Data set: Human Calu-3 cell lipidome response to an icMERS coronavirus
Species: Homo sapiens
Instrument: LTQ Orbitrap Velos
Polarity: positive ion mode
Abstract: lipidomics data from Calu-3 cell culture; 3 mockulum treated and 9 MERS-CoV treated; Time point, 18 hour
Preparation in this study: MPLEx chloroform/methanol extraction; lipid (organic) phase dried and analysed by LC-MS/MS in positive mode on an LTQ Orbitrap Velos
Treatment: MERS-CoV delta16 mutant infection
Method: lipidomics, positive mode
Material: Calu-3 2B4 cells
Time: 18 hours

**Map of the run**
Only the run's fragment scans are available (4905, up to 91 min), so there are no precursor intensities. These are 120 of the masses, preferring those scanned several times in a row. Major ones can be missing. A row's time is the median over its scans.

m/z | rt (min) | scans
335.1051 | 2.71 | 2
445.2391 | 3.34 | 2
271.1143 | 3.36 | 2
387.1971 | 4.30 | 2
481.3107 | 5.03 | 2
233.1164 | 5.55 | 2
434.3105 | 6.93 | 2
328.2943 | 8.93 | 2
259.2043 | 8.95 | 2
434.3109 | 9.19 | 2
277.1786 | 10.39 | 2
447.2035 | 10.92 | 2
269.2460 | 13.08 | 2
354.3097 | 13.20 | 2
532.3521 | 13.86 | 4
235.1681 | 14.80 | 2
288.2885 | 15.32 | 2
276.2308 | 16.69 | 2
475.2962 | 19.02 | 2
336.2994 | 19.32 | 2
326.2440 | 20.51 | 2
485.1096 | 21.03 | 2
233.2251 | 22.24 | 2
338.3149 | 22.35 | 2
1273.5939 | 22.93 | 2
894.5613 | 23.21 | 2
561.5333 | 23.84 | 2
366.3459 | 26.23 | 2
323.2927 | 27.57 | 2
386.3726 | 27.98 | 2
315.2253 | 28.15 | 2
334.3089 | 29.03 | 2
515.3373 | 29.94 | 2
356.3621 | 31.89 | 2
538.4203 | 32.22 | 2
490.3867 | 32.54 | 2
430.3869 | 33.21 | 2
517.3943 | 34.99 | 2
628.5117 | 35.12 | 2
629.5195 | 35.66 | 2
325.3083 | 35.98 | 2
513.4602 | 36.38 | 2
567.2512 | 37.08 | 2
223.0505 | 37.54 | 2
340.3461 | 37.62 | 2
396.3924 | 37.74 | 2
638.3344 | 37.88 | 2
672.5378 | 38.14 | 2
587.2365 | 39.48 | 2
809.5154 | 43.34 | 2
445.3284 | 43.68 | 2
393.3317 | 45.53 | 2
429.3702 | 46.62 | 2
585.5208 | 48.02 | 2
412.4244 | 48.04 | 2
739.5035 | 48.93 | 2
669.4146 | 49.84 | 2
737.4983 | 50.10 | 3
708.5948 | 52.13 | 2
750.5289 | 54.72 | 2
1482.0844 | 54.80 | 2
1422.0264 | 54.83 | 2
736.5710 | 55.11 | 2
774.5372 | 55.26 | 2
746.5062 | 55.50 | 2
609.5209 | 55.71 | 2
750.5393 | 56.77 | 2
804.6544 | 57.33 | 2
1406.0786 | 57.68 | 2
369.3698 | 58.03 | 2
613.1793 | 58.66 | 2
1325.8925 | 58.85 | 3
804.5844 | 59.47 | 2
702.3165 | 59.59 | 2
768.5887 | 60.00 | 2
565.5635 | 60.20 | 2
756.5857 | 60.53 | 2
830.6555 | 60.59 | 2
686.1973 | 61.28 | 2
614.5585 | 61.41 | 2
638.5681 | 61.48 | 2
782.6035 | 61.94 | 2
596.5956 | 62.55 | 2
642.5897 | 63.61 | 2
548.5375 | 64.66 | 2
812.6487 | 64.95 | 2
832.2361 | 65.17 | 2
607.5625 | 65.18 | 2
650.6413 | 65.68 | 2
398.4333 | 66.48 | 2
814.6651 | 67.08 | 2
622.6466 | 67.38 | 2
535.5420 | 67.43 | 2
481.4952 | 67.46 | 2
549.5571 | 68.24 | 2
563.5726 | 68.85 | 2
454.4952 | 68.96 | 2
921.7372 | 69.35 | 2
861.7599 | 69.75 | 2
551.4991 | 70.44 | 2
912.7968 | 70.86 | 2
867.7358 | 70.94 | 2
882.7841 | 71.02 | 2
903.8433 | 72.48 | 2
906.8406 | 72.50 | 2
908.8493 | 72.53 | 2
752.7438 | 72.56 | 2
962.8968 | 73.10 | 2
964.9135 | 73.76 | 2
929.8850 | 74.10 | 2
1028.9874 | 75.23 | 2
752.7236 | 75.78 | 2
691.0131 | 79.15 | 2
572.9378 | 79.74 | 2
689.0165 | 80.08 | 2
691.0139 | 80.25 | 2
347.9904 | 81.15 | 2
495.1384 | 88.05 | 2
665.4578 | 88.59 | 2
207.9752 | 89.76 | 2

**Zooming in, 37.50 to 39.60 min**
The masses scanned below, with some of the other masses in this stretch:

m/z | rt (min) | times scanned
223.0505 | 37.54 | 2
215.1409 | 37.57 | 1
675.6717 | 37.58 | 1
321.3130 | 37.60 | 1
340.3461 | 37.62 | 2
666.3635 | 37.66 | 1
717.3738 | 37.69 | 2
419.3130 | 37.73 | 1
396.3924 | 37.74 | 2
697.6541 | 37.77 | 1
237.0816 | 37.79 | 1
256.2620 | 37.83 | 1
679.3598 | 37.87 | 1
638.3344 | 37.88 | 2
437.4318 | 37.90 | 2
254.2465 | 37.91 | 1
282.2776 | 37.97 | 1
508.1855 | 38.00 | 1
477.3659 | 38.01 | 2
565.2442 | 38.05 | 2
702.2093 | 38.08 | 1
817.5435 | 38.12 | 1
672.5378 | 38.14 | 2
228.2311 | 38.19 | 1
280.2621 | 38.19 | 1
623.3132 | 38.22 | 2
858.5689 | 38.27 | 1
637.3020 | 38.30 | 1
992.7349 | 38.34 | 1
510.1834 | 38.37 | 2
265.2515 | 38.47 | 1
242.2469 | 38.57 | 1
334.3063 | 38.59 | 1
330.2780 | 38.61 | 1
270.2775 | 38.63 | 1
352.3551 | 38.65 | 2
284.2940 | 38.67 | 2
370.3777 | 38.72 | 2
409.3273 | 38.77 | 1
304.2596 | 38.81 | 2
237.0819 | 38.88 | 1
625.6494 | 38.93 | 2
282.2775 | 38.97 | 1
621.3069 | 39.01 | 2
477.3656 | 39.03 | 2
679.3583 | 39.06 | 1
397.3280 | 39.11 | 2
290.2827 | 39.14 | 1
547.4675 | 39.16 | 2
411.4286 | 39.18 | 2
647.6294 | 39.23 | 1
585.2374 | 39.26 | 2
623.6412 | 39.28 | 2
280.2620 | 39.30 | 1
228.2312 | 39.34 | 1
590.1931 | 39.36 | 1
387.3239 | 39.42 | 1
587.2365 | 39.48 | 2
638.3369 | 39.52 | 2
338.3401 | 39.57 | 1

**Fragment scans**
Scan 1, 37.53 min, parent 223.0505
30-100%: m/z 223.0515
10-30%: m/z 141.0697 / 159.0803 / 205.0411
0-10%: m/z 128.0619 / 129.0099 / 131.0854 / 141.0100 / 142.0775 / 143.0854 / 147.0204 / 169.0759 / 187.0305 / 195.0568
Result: Ion formula probably C12H12ClO2+. The call may need more than this one scan.
Peak formulas, by exact mass:
- m/z 223.0515 C12H12ClO2+ precursor
- m/z 205.0411 C12H10ClO+
- m/z 195.0568 C11H12ClO+
- m/z 187.0305 C12H8Cl+
- m/z 159.0803 C11H11O+
- m/z 147.0204 C6H8ClO2+
- m/z 143.0854 C11H11+
- m/z 142.0775 C11H10+•
- m/z 141.0697 C11H9+
- m/z 141.0100 C7H6ClO+
- m/z 131.0854 C10H11+
- m/z 129.0099 C6H6ClO+

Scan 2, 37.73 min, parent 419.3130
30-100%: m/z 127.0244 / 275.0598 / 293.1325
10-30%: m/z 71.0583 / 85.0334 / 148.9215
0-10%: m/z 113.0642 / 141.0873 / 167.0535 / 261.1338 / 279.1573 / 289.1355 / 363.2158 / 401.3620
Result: Composition C26H43O4+; not identified further. This scan alone may not settle the call. Some main peaks are unassigned, so the spectrum may be mixed.

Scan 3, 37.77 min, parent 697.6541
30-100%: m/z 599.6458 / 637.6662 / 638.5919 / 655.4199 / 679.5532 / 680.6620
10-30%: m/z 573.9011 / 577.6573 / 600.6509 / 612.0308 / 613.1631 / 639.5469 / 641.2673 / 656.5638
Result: Composition C44H86N2NaO2+; not identified further. Another ion of the same compound would help confirm this.

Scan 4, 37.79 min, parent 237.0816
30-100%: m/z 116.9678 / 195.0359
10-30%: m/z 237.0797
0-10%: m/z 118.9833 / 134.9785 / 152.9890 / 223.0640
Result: Likely inorganic or metal-containing ion.

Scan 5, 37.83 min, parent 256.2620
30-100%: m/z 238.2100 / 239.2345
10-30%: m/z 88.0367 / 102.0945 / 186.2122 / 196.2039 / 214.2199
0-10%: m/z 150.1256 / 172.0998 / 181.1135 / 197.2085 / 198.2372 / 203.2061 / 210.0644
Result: Ion formula probably C16H34NO+. Some main peaks are unassigned, so the spectrum may be mixed.

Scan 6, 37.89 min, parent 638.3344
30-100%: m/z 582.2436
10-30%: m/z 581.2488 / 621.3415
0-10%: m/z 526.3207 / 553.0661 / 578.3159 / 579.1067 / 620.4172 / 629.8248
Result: Ion formula probably C33H54NO7P2+. Another ion of the same compound would help confirm this. Some main peaks are unassigned, so the spectrum may be mixed.

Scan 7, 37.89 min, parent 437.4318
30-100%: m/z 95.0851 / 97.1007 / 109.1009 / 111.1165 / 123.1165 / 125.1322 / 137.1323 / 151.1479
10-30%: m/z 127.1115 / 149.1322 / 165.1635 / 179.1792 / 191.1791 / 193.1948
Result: Ion C29H57O2+, likely [M+H]+ of C29H56O2; structure open.
Peak formulas, by exact mass:
- m/z 193.1948 C14H25+
- m/z 191.1791 C14H23+
- m/z 179.1792 C13H23+
- m/z 165.1635 C12H21+
- m/z 151.1479 C11H19+
- m/z 149.1322 C11H17+
- m/z 137.1323 C10H17+
- m/z 127.1115 C8H15O+
- m/z 125.1322 C9H17+
- m/z 123.1165 C9H15+
- m/z 111.1165 C8H15+
- m/z 109.1009 C8H13+
- m/z 97.1007 C7H13+
- m/z 95.0851 C7H11+

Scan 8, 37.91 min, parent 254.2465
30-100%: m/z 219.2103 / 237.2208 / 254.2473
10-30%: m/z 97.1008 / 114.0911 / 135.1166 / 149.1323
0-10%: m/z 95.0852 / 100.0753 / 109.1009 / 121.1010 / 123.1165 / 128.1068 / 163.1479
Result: Ion C16H32NO+, likely [M+H]+ of C16H31NO; structure open. Class: Fatty Acyls.
Peak formulas, by exact mass:
- m/z 254.2473 C16H32NO+ precursor
- m/z 237.2208 C16H29O+
- m/z 219.2103 C16H27+
- m/z 135.1166 C10H15+
- m/z 128.1068 C7H14NO+
- m/z 123.1165 C9H15+
- m/z 121.1010 C9H13+
- m/z 114.0911 C6H12NO+
- m/z 109.1009 C8H13+
- m/z 100.0753 C5H10NO+
- m/z 97.1008 C7H13+
- m/z 95.0852 C7H11+

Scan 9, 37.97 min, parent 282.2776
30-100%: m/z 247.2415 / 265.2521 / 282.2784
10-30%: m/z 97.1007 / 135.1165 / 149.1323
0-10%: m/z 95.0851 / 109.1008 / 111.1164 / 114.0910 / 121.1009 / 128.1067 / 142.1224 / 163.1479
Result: FA 18:1 amide, C18H35NO, [M+H]+ (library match).
Peak formulas, by exact mass:
- m/z 282.2784 C18H36NO+ precursor
- m/z 265.2521 C18H33O+
- m/z 247.2415 C18H31+
- m/z 149.1323 C11H17+
- m/z 142.1224 C8H16NO+
- m/z 135.1165 C10H15+
- m/z 128.1067 C7H14NO+
- m/z 121.1009 C9H13+
- m/z 114.0910 C6H12NO+
- m/z 111.1164 C8H15+
- m/z 109.1008 C8H13+
- m/z 97.1007 C7H13+
- m/z 95.0851 C7H11+

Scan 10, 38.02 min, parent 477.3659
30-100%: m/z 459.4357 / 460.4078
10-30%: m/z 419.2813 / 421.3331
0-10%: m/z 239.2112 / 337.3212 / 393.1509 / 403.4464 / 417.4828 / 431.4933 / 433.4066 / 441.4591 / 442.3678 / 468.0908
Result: Ion formula probably C28H49N2O4+. This scan alone may not settle the call.

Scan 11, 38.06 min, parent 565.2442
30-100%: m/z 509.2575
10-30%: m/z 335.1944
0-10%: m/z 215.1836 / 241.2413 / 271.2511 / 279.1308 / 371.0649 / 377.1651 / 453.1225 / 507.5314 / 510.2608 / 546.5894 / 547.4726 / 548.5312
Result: No confident formula. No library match.

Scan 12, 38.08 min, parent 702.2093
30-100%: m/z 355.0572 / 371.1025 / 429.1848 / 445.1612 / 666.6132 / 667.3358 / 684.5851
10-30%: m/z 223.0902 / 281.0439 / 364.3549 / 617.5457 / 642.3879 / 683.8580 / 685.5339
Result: Ranked ion formulas (unconfirmed): C30H35F3N3O13+ 0.95. Top candidate: [M+H]+ of C30H34F3N3O13. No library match.

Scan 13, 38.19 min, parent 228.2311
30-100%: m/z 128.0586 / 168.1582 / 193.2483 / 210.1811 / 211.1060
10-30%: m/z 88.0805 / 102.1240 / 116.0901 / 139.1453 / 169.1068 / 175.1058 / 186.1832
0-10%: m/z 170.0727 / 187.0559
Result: Ion formula probably C14H30NO+. This scan alone may not settle the call. Some main peaks are unassigned, so the spectrum may be mixed.

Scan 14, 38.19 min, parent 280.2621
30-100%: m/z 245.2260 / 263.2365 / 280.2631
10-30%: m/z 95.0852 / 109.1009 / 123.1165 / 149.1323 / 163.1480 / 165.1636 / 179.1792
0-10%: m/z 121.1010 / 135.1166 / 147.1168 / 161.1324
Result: Composition C18H34NO+; not identified further.
Peak formulas, by exact mass:
- m/z 280.2631 C18H34NO+ precursor
- m/z 263.2365 C18H31O+
- m/z 245.2260 C18H29+
- m/z 179.1792 C13H23+
- m/z 165.1636 C12H21+
- m/z 163.1480 C12H19+
- m/z 149.1323 C11H17+
- m/z 147.1168 C11H15+
- m/z 135.1166 C10H15+
- m/z 123.1165 C9H15+
- m/z 121.1010 C9H13+
- m/z 109.1009 C8H13+
- m/z 95.0852 C7H11+

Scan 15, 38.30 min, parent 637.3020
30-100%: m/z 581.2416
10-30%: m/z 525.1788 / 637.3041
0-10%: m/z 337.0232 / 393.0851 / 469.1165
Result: Mass differences fit C4H8 to 581.2416. Ranked ion formulas (unconfirmed): C29H49O15+ 0.81. Top candidate: [M+H]+ of C29H48O15. Assuming C29H49O15+: fragment formulas: 581.2416 C25H41O15+, 525.1788 C21H33O15+, 393.0851 C11H21O15+. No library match.

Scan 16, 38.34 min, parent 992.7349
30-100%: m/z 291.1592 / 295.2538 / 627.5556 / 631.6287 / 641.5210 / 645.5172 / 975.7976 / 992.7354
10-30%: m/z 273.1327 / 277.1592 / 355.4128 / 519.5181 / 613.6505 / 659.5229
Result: Ion formula probably C57H102NO12+. This scan alone may not settle the call.

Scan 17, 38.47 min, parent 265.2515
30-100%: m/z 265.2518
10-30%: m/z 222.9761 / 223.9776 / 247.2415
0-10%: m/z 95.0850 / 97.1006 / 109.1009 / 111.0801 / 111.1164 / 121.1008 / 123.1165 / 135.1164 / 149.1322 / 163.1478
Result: Composition C18H33O+; not identified further. Class: Fatty Acyls.
Peak formulas, by exact mass:
- m/z 265.2518 C18H33O+ precursor
- m/z 247.2415 C18H31+
- m/z 163.1478 C12H19+
- m/z 149.1322 C11H17+
- m/z 135.1164 C10H15+
- m/z 123.1165 C9H15+
- m/z 121.1008 C9H13+
- m/z 111.1164 C8H15+
- m/z 111.0801 C7H11O+
- m/z 109.1009 C8H13+
- m/z 97.1006 C7H13+
- m/z 95.0850 C7H11+

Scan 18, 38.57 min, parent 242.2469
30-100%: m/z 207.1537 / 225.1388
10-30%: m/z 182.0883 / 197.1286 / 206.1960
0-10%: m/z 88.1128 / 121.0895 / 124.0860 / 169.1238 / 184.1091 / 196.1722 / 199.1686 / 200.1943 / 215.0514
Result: Ion formula probably C15H32NO+. This scan alone may not settle the call. Some main peaks are unassigned, so the spectrum may be mixed.

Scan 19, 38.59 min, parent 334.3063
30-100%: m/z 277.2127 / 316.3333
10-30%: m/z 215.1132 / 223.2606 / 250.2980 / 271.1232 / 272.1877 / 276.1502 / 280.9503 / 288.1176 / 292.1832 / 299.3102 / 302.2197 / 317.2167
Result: Ion formula probably C20H41NNaO+. Another ion of the same compound would help confirm this.

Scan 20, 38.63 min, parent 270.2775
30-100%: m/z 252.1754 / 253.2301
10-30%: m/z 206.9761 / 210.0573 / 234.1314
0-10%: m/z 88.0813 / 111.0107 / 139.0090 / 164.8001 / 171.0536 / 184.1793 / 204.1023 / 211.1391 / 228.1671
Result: Ion formula probably C17H36NO+. This scan alone may not settle the call. Some main peaks are unassigned, so the spectrum may be mixed.

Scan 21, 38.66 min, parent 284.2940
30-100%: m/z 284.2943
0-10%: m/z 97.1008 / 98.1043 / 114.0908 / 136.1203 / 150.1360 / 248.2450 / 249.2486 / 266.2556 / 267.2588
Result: Ion formula probably C18H38NO+.

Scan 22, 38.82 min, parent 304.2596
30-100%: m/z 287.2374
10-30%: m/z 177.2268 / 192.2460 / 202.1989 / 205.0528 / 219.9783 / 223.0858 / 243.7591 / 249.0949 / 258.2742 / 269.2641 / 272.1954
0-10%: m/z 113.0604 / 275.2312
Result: Composition C18H35NNaO+; not identified further. Another ion of the same compound would help confirm this. Some main peaks are unassigned, so the spectrum may be mixed.

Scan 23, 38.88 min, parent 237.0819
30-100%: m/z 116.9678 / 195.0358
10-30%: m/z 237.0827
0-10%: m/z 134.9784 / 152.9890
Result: Likely inorganic or metal-containing ion.

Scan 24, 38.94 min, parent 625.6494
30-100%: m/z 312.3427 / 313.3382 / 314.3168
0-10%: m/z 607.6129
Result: Ion formula probably C40H83N2O2+. The selected precursor is its M+2 isotope peak.

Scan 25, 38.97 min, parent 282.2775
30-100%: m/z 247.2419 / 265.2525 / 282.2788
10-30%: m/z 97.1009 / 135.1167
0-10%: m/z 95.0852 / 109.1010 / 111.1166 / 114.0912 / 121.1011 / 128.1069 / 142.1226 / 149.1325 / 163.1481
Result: Lipid FA 18:1 amide (C18H35NO, [M+H]+), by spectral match. (fatty acid amide).
Peak formulas, by exact mass:
- m/z 282.2788 C18H36NO+ precursor
- m/z 265.2525 C18H33O+
- m/z 247.2419 C18H31+
- m/z 149.1325 C11H17+
- m/z 142.1226 C8H16NO+
- m/z 135.1167 C10H15+
- m/z 128.1069 C7H14NO+
- m/z 121.1011 C9H13+
- m/z 114.0912 C6H12NO+
- m/z 111.1166 C8H15+
- m/z 109.1010 C8H13+
- m/z 97.1009 C7H13+
- m/z 95.0852 C7H11+

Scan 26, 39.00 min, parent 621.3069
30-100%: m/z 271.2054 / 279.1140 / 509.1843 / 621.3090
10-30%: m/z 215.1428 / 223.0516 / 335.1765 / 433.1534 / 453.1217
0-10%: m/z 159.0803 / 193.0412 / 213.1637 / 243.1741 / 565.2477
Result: Ion C33H51O7P2+, likely [M+H]+ of C33H50O7P2; structure open.
Peak formulas, by exact mass:
- m/z 621.3090 C33H51O7P2+ precursor
- m/z 565.2477 C29H43O7P2+
- m/z 509.1843 C25H35O7P2+
- m/z 453.1217 C21H27O7P2+
- m/z 433.1534 C19H31O7P2+
- m/z 335.1765 C19H28O3P+
- m/z 279.1140 C15H20O3P+
- m/z 271.2054 C19H27O+
- m/z 243.1741 C17H23O+
- m/z 223.0516 C11H12O3P+
- m/z 215.1428 C15H19O+
- m/z 213.1637 C16H21+
- m/z 159.0803 C11H11O+

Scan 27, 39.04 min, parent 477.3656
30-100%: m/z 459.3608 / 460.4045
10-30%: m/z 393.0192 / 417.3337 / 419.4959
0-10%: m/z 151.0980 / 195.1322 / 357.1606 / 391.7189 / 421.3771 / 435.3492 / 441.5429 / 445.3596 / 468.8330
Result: Ion formula probably C28H49N2O4+. This scan alone may not settle the call.

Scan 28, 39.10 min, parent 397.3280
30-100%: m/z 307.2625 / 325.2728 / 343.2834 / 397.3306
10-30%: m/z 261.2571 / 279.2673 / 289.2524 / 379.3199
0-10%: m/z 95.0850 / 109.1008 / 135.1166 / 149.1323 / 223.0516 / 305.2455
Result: Composition C24H45O4+; not identified further.
Peak formulas, by exact mass:
- m/z 397.3306 C24H45O4+ precursor
- m/z 379.3199 C24H43O3+
- m/z 343.2834 C20H39O4+
- m/z 325.2728 C20H37O3+
- m/z 307.2625 C20H35O2+
- m/z 279.2673 C19H35O+
- m/z 261.2571 C19H33+
- m/z 149.1323 C11H17+
- m/z 135.1166 C10H15+
- m/z 109.1008 C8H13+
- m/z 95.0850 C7H11+
Possible structures for C24H44O4 [M+H]+ (probability):
- 1,6-dioxacyclohexacosane-7,26-dione, O=C1CCCCCCCCCCCCCCCCCCC(=O)OCCCCO1 (0.11)
- not listed (0.89)

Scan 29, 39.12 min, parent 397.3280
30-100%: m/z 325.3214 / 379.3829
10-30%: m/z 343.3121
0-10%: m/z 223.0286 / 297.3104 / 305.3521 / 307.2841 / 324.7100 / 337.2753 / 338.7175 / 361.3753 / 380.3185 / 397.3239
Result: Composition C24H45O4+; not identified further. This scan alone may not settle the call. Some main peaks are unassigned, so the spectrum may be mixed.

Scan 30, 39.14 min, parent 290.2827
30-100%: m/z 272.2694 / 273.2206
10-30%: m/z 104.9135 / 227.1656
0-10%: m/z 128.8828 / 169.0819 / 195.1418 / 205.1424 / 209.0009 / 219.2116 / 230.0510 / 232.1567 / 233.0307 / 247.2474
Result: Ion formula probably C20H36N+. Some main peaks are unassigned, so the spectrum may be mixed.

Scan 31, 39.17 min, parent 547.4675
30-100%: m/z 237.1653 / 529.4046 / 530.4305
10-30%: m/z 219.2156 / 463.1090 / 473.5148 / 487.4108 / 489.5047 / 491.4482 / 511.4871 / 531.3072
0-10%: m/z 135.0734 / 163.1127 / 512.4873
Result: Composition C35H63O4+; not identified further. This scan alone may not settle the call.

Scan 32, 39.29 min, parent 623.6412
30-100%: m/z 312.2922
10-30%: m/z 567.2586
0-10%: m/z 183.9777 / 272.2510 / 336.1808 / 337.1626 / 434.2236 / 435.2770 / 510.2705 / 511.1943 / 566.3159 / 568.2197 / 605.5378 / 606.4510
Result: Composition C40H83N2O2+; not identified further. This scan alone may not settle the call.

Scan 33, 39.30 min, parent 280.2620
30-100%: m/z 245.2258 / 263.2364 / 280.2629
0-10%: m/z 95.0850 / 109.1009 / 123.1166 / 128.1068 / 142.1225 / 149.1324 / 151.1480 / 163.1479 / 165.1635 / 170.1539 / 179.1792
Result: Composition C18H34NO+; not identified further. Class: Fatty Acyls.
Peak formulas, by exact mass:
- m/z 280.2629 C18H34NO+ precursor
- m/z 263.2364 C18H31O+
- m/z 245.2258 C18H29+
- m/z 179.1792 C13H23+
- m/z 170.1539 C10H20NO+
- m/z 165.1635 C12H21+
- m/z 163.1479 C12H19+
- m/z 151.1480 C11H19+
- m/z 149.1324 C11H17+
- m/z 142.1225 C8H16NO+
- m/z 128.1068 C7H14NO+
- m/z 123.1166 C9H15+
- m/z 109.1009 C8H13+
- m/z 95.0850 C7H11+

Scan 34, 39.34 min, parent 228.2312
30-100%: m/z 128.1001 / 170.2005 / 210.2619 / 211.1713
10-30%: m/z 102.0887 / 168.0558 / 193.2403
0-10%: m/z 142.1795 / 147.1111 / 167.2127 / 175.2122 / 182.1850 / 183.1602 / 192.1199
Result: Ion formula probably C14H30NO+. This scan alone may not settle the call. Some main peaks are unassigned, so the spectrum may be mixed.

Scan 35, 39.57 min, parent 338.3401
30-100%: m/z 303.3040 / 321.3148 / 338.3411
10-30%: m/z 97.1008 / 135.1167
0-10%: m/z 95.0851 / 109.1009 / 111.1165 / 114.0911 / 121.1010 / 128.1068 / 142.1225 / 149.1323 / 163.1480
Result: C22H43NO, seen as [M+H]+: FA 22:1 amide.
Peak formulas, by exact mass:
- m/z 338.3411 C22H44NO+ precursor
- m/z 321.3148 C22H41O+
- m/z 303.3040 C22H39+
- m/z 163.1480 C12H19+
- m/z 149.1323 C11H17+
- m/z 142.1225 C8H16NO+
- m/z 135.1167 C10H15+
- m/z 128.1068 C7H14NO+
- m/z 121.1010 C9H13+
- m/z 114.0911 C6H12NO+
- m/z 111.1165 C8H15+
- m/z 109.1009 C8H13+
- m/z 97.1008 C7H13+

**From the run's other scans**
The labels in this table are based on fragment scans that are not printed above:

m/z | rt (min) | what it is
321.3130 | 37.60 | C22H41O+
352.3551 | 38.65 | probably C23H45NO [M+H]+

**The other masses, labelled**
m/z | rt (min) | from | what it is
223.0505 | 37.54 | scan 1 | tentatively C12H12ClO2+
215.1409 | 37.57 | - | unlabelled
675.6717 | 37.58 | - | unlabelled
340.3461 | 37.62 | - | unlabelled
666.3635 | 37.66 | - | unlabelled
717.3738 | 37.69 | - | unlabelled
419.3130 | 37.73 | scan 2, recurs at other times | probably C26H43O4+ (the spectrum may be mixed) (perhaps background, or a peak's tail)
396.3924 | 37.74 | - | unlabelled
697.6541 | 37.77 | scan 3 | probably C44H86N2NaO2+
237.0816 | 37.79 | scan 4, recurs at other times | probably an inorganic or metal-containing ion (perhaps background, or a peak's tail)
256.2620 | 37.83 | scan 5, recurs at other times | tentatively C16H34NO+ (the spectrum may be mixed) (perhaps background, or a peak's tail)
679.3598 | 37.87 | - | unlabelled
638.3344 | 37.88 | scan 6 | tentatively C33H54NO7P2+ (the spectrum may be mixed)
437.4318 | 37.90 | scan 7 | probably C29H56O2 [M+H]+
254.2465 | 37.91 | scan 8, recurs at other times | probably C16H31NO [M+H]+ (perhaps background, or a peak's tail)
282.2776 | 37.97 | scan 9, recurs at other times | putatively FA 18:1 amide, C18H35NO [M+H]+, usually a lab contaminant (perhaps background, or a peak's tail)
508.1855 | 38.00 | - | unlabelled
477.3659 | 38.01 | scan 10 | tentatively C28H49N2O4+
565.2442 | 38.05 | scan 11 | unlabelled
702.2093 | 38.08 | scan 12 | unlabelled
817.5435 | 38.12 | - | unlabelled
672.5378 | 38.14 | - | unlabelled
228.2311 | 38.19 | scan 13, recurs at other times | tentatively C14H30NO+ (the spectrum may be mixed) (perhaps background, or a peak's tail)
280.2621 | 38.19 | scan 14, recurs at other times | C18H34NO+ (perhaps background, or a peak's tail)
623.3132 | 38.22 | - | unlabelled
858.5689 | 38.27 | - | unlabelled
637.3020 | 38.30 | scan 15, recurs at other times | unlabelled (perhaps background, or a peak's tail)
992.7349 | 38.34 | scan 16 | tentatively C57H102NO12+
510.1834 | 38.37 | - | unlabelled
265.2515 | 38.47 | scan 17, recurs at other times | C18H33O+ (perhaps background, or a peak's tail)
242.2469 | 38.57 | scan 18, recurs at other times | tentatively C15H32NO+ (the spectrum may be mixed) (perhaps background, or a peak's tail)
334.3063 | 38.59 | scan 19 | tentatively C20H41NNaO+
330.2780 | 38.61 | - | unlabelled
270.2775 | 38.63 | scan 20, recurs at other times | tentatively C17H36NO+ (the spectrum may be mixed) (perhaps background, or a peak's tail)
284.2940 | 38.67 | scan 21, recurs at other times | tentatively C18H38NO+ (perhaps background, or a peak's tail)
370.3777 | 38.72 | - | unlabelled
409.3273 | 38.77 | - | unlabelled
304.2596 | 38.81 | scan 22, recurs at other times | probably C18H35NNaO+ (the spectrum may be mixed) (perhaps background, or a peak's tail)
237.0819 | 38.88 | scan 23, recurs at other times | probably an inorganic or metal-containing ion (perhaps background, or a peak's tail)
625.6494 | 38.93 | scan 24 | perhaps an isotope peak of C40H83N2O2+
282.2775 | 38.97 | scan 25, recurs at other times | putatively FA 18:1 amide, C18H35NO [M+H]+, usually a lab contaminant (perhaps background, or a peak's tail)
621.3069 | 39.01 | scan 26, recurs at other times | probably C33H50O7P2 [M+H]+ (perhaps background, or a peak's tail)
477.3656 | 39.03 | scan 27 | tentatively C28H49N2O4+
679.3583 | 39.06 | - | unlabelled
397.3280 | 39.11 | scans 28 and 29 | C24H45O4+
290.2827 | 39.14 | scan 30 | tentatively C20H36N+ (the spectrum may be mixed)
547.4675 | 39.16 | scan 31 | probably C35H63O4+
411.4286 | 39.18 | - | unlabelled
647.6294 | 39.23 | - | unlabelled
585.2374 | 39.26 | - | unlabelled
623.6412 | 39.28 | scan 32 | probably C40H83N2O2+
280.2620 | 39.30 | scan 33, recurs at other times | C18H34NO+ (perhaps background, or a peak's tail)
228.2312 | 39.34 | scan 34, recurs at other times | tentatively C14H30NO+ (the spectrum may be mixed) (perhaps background, or a peak's tail)
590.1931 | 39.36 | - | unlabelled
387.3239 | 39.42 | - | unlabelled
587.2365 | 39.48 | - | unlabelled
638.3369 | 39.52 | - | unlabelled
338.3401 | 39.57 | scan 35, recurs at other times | putatively FA 22:1 amide, C22H43NO [M+H]+, usually a lab contaminant (perhaps background, or a peak's tail)